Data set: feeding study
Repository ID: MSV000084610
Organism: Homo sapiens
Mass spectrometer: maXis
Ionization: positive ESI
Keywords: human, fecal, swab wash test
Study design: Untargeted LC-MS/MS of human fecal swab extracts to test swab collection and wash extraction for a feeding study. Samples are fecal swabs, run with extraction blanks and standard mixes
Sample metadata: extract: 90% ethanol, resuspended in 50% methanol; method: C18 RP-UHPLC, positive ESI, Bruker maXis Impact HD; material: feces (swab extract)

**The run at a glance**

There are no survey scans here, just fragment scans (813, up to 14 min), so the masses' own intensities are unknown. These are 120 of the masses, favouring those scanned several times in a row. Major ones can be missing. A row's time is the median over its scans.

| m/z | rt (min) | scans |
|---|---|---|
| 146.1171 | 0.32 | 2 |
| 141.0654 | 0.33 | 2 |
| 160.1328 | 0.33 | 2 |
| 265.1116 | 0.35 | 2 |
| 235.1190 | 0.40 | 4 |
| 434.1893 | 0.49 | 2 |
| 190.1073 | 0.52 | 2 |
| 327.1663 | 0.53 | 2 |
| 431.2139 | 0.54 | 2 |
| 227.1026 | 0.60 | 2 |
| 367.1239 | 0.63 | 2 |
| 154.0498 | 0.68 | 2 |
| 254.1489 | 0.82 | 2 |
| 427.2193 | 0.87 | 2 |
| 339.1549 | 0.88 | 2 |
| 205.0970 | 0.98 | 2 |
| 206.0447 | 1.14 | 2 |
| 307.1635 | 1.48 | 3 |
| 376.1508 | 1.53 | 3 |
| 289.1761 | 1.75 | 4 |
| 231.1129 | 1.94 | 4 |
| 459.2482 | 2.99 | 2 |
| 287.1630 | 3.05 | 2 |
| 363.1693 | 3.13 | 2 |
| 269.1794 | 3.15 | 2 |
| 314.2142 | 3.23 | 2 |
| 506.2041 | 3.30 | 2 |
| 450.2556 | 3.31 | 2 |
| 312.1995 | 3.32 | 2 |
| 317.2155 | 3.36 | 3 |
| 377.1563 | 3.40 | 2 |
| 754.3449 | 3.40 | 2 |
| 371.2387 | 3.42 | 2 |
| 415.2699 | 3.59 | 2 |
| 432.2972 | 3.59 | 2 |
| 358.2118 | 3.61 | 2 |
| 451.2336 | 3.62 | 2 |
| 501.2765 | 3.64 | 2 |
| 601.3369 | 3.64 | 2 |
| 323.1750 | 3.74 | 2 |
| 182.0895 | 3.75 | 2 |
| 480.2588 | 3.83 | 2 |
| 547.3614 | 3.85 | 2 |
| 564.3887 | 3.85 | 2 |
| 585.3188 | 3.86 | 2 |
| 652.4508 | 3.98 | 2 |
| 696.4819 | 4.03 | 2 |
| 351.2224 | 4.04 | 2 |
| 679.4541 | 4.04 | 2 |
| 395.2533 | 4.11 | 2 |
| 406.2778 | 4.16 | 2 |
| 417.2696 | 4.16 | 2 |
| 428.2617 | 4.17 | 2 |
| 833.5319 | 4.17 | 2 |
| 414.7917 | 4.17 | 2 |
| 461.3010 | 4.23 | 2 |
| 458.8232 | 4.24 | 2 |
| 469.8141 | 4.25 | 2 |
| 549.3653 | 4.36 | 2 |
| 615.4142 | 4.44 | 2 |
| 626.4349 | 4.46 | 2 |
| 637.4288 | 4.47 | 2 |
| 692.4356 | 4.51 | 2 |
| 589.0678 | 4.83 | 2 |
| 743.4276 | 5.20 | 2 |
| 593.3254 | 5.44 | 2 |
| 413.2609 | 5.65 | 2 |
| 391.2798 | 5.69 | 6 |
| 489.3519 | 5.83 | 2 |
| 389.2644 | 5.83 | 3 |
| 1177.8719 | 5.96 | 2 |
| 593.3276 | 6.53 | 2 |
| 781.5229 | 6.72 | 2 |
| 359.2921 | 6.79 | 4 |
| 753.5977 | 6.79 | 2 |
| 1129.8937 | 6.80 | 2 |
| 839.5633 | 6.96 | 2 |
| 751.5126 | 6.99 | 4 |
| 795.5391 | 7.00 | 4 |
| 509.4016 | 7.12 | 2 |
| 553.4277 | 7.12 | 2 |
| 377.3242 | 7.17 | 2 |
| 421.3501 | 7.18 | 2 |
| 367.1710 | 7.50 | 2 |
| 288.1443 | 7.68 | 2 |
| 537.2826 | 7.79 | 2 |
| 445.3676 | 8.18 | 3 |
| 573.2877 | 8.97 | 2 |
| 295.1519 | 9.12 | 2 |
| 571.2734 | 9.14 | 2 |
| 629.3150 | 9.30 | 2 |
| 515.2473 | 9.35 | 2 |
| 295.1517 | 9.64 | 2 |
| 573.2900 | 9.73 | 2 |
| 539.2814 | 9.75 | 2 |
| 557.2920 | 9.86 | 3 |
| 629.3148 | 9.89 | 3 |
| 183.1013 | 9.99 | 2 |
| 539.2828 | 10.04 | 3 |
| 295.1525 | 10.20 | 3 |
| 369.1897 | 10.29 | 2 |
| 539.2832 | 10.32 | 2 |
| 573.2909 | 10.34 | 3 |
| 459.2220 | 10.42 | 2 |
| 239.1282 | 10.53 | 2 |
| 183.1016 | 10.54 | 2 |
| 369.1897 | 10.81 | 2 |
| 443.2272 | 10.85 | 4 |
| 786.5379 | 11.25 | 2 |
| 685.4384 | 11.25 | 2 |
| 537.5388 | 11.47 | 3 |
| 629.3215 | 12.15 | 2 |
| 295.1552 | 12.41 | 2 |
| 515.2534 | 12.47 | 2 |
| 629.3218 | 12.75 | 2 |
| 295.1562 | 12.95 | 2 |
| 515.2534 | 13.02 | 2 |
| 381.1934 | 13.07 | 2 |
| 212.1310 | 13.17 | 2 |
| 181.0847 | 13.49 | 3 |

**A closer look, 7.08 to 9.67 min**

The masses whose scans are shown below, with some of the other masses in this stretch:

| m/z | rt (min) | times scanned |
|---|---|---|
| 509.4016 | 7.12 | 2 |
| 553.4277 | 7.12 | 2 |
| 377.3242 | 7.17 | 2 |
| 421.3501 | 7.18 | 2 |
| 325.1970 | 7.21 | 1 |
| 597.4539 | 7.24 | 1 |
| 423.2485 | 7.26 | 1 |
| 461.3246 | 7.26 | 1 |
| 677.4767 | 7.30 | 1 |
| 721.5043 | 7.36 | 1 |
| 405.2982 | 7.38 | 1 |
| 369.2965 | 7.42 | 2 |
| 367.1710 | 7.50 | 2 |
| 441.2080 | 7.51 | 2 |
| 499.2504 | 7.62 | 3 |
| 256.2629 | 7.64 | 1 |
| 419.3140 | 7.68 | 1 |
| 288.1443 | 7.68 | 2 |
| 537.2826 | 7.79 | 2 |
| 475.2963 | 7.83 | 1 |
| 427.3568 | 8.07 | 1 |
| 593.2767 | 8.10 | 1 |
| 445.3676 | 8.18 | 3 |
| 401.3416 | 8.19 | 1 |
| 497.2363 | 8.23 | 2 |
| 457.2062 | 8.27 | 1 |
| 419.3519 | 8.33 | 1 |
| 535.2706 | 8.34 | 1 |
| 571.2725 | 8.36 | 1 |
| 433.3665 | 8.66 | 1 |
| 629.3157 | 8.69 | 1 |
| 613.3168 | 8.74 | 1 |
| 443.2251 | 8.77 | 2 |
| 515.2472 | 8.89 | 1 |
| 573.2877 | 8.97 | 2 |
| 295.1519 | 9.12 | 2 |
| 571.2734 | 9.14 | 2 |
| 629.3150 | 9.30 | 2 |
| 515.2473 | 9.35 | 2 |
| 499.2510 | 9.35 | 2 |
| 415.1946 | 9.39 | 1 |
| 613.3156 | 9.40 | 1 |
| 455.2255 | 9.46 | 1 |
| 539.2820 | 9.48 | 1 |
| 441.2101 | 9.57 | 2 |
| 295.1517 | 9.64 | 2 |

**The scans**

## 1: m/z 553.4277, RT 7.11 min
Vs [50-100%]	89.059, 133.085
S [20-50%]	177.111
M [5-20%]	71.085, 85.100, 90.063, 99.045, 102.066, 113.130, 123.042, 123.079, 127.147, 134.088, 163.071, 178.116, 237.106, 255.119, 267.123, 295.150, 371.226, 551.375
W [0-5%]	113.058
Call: Ion C29H61O9+, likely [M+H]+ of C29H60O9; structure open. Confidence 0.90. Class: Organooxygen compounds.
Possible structures for C29H60O9 [M+H]+ (probability): CCCCCCCCCCCCCOCCOCCOCCOCCOCCOCCOCCOCCO 0.22; CC(C)CCCCCCCCCCOCCOCCOCCOCCOCCOCCOCCOCCO 0.03; not listed 0.75
Fragment ions: 71.085 C5H11+; 85.100 C6H13+; 89.059 C4H9O2+; 99.045 C5H7O2+; 113.058 C6H9O2+; 113.130 C8H17+; 123.079 C8H11O+; 127.147 C9H19+; 133.085 C6H13O3+; 177.111 C8H17O4+; 255.119 C13H19O5+; 371.226 C16H35O9+

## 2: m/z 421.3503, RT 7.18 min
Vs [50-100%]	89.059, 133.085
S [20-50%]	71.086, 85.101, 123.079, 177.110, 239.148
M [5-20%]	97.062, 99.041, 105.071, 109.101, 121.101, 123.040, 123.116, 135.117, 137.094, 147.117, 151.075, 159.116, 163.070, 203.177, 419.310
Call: Ion C23H49O6+, likely [M+H]+ of C23H48O6; structure open. Confidence 0.71.
Possible structures for C23H48O6 [M+H]+ (probability): 2-[2-[2-[2-(2-tridecoxyethoxy)ethoxy]ethoxy]ethoxy]ethanol, CCCCCCCCCCCCCOCCOCCOCCOCCOCCO 0.39; not listed 0.61
Fragment ions: 71.086 C5H11+; 85.101 C6H13+; 105.071 C8H9+; 109.101 C8H13+; 121.101 C9H13+; 123.079 C8H11O+; 123.116 C9H15+; 135.117 C10H15+; 137.094 C9H13O+; 147.117 C11H15+; 151.075 C9H11O2+; 159.116 C12H15+; 203.177 C15H23+; 239.148 C10H23O6+

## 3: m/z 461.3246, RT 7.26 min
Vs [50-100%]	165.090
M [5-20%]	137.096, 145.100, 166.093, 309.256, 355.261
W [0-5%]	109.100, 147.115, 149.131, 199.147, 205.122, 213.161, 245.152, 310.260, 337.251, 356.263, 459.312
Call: Ion formula probably C28H45O5+. Confidence 0.56.
Fragment ions: 137.096 C9H13O+; 145.100 C11H13+; 149.131 C11H17+; 165.090 C10H13O2+; 199.147 C15H19+; 213.161 C16H21+; 309.256 C23H33+; 355.261 C24H35O2+

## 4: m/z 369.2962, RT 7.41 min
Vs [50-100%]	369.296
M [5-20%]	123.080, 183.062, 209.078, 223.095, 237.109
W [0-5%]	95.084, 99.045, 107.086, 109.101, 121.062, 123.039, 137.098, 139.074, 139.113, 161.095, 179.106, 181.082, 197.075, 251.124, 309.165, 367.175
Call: Ion formula probably C22H41O4+. This spectrum alone may not be enough to confirm it.

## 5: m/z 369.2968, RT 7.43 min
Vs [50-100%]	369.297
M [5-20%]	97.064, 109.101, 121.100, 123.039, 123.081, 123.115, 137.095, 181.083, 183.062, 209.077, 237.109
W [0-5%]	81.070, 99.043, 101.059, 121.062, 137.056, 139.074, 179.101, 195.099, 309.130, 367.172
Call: By mass alone: 81.070 C6H9+.

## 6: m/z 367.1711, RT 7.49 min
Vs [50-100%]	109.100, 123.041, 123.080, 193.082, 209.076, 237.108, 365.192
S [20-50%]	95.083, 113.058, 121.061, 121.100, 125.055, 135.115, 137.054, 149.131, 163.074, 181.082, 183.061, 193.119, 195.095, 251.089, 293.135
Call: Ion formula probably C19H27O7+. This scan alone may not settle the call. Some main peaks are unassigned, so the spectrum may be mixed.

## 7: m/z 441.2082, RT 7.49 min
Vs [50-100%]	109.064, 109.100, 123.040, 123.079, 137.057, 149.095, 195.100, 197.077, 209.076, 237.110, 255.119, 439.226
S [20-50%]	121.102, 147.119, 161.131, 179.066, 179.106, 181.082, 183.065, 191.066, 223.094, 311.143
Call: Ion formula probably C22H33O9+. This spectrum alone may not be enough to confirm it. Confidence 0.59.
Fragment ions: 109.064 C7H9O+; 109.100 C8H13+; 121.102 C9H13+; 123.079 C8H11O+; 149.095 C10H13O+; 161.131 C12H17+; 179.106 C11H15O2+; 183.065 C9H11O4+; 195.100 C11H15O3+; 223.094 C12H15O4+; 237.110 C13H17O4+; 255.119 C13H19O5+

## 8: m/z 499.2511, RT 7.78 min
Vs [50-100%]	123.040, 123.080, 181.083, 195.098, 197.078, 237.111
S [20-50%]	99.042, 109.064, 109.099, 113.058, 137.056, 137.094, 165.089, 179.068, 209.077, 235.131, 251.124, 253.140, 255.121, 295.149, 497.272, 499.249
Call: Ranked ion formulas (unconfirmed): C23H40NaO10+, score 0.12.

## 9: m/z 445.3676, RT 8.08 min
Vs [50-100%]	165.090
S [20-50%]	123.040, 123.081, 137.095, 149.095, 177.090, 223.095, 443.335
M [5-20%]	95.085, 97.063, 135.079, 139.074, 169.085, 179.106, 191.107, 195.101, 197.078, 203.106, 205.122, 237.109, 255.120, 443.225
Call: Ion formula probably C29H49O3+. Confidence 0.80.
Fragment ions: 95.085 C7H11+; 97.063 C6H9O+; 123.081 C8H11O+; 135.079 C9H11O+; 137.095 C9H13O+; 139.074 C8H11O2+; 149.095 C10H13O+; 165.090 C10H13O2+; 169.085 C9H13O3+; 177.090 C11H13O2+; 179.106 C11H15O2+; 191.107 C12H15O2+; 195.101 C11H15O3+; 203.106 C13H15O2+; 205.122 C13H17O2+

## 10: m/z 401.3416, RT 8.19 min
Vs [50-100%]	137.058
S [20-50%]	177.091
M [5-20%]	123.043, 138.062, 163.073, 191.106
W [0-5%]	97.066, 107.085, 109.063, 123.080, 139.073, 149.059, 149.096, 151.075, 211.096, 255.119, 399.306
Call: Composition C27H45O2+; not identified further. Confidence 0.99. Class: Prenol lipids.
Fragment ions: 123.043 C7H7O2+; 123.080 C8H11O+; 137.058 C8H9O2+; 163.073 C10H11O2+; 177.091 C11H13O2+; 191.106 C12H15O2+

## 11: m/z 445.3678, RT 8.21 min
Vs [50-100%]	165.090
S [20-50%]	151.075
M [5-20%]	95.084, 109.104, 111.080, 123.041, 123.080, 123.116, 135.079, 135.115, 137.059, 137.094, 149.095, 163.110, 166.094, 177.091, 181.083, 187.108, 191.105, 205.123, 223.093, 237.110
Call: Ion formula probably C29H49O3+. Confidence 0.87. Class: Prenol lipids.
Fragment ions: 95.084 C7H11+; 111.080 C7H11O+; 123.080 C8H11O+; 123.116 C9H15+; 135.079 C9H11O+; 135.115 C10H15+; 137.059 C8H9O2+; 137.094 C9H13O+; 149.095 C10H13O+; 151.075 C9H11O2+; 163.110 C11H15O+; 165.090 C10H13O2+; 177.091 C11H13O2+; 191.105 C12H15O2+; 205.123 C13H17O2+

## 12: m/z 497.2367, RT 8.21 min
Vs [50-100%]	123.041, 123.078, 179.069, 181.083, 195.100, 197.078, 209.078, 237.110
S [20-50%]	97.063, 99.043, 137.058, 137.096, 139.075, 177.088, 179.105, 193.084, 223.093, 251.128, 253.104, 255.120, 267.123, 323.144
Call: Ion formula probably C23H38NaO10+. Confidence 0.67.
Fragment ions: 123.041 C5H8NaO2+; 123.078 C6H12NaO+; 137.096 C9H13O+; 139.075 C8H11O2+; 177.088 C9H14NaO2+; 181.083 C8H14NaO3+; 197.078 C8H14NaO4+; 223.093 C10H16NaO4+; 251.128 C14H19O4+; 253.104 C11H18NaO5+; 267.123 C14H19O5+; 323.144 C15H24NaO6+

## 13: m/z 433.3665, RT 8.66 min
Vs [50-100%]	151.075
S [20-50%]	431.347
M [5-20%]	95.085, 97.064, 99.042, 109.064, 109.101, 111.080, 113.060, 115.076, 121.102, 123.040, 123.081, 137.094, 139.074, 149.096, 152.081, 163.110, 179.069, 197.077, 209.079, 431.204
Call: Ion C28H49O3+, likely [M+H]+ of C28H48O3; structure open. Confidence 0.84. Class: Prenol lipids. This scan alone may not settle the call.
Possible structures for C28H48O3 [M+H]+ (probability): 13'-Hydroxy-gamma-tocopherol, Cc1c(O)cc2c(c1C)OC(C)(CCCC(C)CCCC(C)CCCC(C)CO)CC2 0.26; Cc1cc(O)c(C)c2c1OC(C)(CCCC(C)CCCC(C)CCCC(C)CO)CC2 (in silico) 0.03; not listed 0.71
Fragment ions: 95.085 C7H11+; 97.064 C6H9O+; 99.042 C5H7O2+; 109.064 C7H9O+; 109.101 C8H13+; 111.080 C7H11O+; 113.060 C6H9O2+; 115.076 C6H11O2+; 121.102 C9H13+; 123.081 C8H11O+; 139.074 C8H11O2+; 149.096 C10H13O+; 151.075 C9H11O2+; 163.110 C11H15O+; 179.069 C10H11O3+

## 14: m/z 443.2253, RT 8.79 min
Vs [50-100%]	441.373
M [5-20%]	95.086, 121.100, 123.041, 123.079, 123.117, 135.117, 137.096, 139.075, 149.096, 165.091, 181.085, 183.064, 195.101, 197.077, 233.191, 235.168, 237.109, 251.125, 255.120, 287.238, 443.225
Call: By mass alone: 135.117 C10H15+, 123.117 C9H15+, 95.086 C7H11+.

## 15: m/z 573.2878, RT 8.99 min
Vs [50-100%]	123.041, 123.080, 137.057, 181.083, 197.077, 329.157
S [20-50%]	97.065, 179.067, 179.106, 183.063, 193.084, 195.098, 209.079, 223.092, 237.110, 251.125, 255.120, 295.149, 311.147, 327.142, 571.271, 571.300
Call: Ranked ion formulas (unconfirmed): C26H46NaO12+, score 0.10.

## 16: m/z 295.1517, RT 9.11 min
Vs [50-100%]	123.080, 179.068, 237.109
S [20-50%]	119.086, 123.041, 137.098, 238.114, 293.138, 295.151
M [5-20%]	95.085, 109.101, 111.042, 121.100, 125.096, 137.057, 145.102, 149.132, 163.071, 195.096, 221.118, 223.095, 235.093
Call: Ion formula probably C16H23O5+. This spectrum alone may not be enough to confirm it. Confidence 0.64.
Fragment ions: 95.085 C7H11+; 109.101 C8H13+; 119.086 C9H11+; 121.100 C9H13+; 123.080 C8H11O+; 125.096 C8H13O+; 145.102 C11H13+; 149.132 C11H17+; 179.068 C10H11O3+; 221.118 C13H17O3+; 223.095 C12H15O4+; 235.093 C13H15O4+; 237.109 C13H17O4+; 295.151 precursor

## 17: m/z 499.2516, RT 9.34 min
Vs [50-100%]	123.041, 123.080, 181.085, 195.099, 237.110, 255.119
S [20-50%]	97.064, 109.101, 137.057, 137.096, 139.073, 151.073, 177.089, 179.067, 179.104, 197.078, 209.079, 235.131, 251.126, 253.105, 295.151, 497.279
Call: Ranked ion formulas (unconfirmed): C23H40NaO10+, score 0.09.

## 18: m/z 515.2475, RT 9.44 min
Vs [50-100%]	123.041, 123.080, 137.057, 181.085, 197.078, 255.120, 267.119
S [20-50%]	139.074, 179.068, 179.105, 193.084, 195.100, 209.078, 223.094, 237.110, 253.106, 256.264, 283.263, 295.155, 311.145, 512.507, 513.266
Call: No annotation.

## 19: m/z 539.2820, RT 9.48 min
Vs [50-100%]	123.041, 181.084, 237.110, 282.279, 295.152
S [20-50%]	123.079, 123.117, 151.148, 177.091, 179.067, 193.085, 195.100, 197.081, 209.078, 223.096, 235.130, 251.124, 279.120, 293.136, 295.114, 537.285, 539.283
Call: Ion formula probably C26H44NaO10+. This spectrum alone may not be enough to confirm it. Confidence 0.65.
Fragment ions: 123.041 C5H8NaO2+; 123.117 C9H15+; 151.148 C11H19+; 177.091 C11H13O2+; 179.067 C8H12NaO3+; 197.081 C10H13O4+; 251.124 C12H20NaO4+; 539.283 precursor

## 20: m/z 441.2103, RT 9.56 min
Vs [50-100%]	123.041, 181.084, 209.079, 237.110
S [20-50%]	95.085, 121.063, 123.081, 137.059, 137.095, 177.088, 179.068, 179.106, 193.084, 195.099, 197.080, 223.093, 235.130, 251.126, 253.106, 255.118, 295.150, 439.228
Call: Ion C20H34NaO9+, likely [M+Na]+ of C20H34O9; structure open. This scan alone may not settle the call. Confidence 0.81.
Fragment ions: 95.085 C7H11+; 123.041 C5H8NaO2+; 123.081 C8H11O+; 137.059 C8H9O2+; 177.088 C9H14NaO2+; 179.068 C8H12NaO3+; 223.093 C10H16NaO4+; 255.118 C11H20NaO5+; 295.150 C14H24NaO5+

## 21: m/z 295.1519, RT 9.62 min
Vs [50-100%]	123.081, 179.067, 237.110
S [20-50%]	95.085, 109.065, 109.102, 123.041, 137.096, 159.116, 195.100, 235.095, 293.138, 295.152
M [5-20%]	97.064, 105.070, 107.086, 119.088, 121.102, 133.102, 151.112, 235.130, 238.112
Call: Ion formula probably C16H23O5+. This spectrum alone may not be enough to confirm it. Confidence 0.63.
Fragment ions: 95.085 C7H11+; 97.064 C6H9O+; 105.070 C8H9+; 107.086 C8H11+; 109.065 C7H9O+; 109.102 C8H13+; 121.102 C9H13+; 123.081 C8H11O+; 133.102 C10H13+; 137.096 C9H13O+; 151.112 C10H15O+; 159.116 C12H15+; 195.100 C11H15O3+; 235.095 C13H15O4+; 235.130 C14H19O3+; 237.110 C13H17O4+; 295.152 precursor

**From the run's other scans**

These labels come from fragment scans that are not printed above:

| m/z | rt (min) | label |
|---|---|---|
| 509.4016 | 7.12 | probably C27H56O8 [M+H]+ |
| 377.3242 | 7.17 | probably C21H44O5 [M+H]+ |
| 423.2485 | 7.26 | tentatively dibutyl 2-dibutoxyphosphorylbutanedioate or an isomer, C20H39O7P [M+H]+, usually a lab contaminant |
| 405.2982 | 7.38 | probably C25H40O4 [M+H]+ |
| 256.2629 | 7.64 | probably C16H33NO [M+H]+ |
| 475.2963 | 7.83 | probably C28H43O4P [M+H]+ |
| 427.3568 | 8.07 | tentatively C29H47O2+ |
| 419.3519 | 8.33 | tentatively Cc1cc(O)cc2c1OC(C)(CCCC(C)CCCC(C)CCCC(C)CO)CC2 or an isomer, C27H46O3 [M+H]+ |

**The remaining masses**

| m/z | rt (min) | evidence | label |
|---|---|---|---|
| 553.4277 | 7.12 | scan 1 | probably C29H60O9 [M+H]+ |
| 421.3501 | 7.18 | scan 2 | probably C23H48O6 [M+H]+ |
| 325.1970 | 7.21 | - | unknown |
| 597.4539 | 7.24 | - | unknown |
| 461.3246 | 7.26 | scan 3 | tentatively C28H45O5+ |
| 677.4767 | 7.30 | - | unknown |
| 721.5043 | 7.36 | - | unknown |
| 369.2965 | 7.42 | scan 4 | tentatively C22H41O4+ |
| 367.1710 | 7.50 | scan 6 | tentatively C19H27O7+ (the spectrum may be mixed) |
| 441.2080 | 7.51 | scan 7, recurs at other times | tentatively C22H33O9+ (perhaps background, or a peak's tail) |
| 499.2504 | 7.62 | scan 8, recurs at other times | unknown (perhaps background, or a peak's tail) |
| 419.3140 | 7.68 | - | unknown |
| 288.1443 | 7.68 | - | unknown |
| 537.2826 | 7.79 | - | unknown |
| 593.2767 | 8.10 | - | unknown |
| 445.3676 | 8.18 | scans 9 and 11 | tentatively C29H49O3+ |
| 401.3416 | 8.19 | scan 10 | C27H45O2+ |
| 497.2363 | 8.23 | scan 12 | tentatively C23H38NaO10+ |
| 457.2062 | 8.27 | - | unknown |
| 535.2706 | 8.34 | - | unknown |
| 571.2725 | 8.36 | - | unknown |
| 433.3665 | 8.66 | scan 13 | probably C28H48O3 [M+H]+ |
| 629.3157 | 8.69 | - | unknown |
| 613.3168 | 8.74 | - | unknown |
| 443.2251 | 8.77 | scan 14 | unknown |
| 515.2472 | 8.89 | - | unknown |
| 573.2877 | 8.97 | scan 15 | unknown |
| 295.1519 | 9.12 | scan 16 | tentatively C16H23O5+ |
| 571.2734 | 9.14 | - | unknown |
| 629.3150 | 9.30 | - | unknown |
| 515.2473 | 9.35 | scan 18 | unknown |
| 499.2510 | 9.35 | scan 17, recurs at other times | unknown (perhaps background, or a peak's tail) |
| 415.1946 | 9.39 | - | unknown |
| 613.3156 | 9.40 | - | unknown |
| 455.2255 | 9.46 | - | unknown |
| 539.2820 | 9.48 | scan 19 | tentatively C26H44NaO10+ |
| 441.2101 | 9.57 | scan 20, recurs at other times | probably C20H34O9 [M+Na]+ (perhaps background, or a peak's tail) |
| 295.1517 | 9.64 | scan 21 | tentatively C16H23O5+ |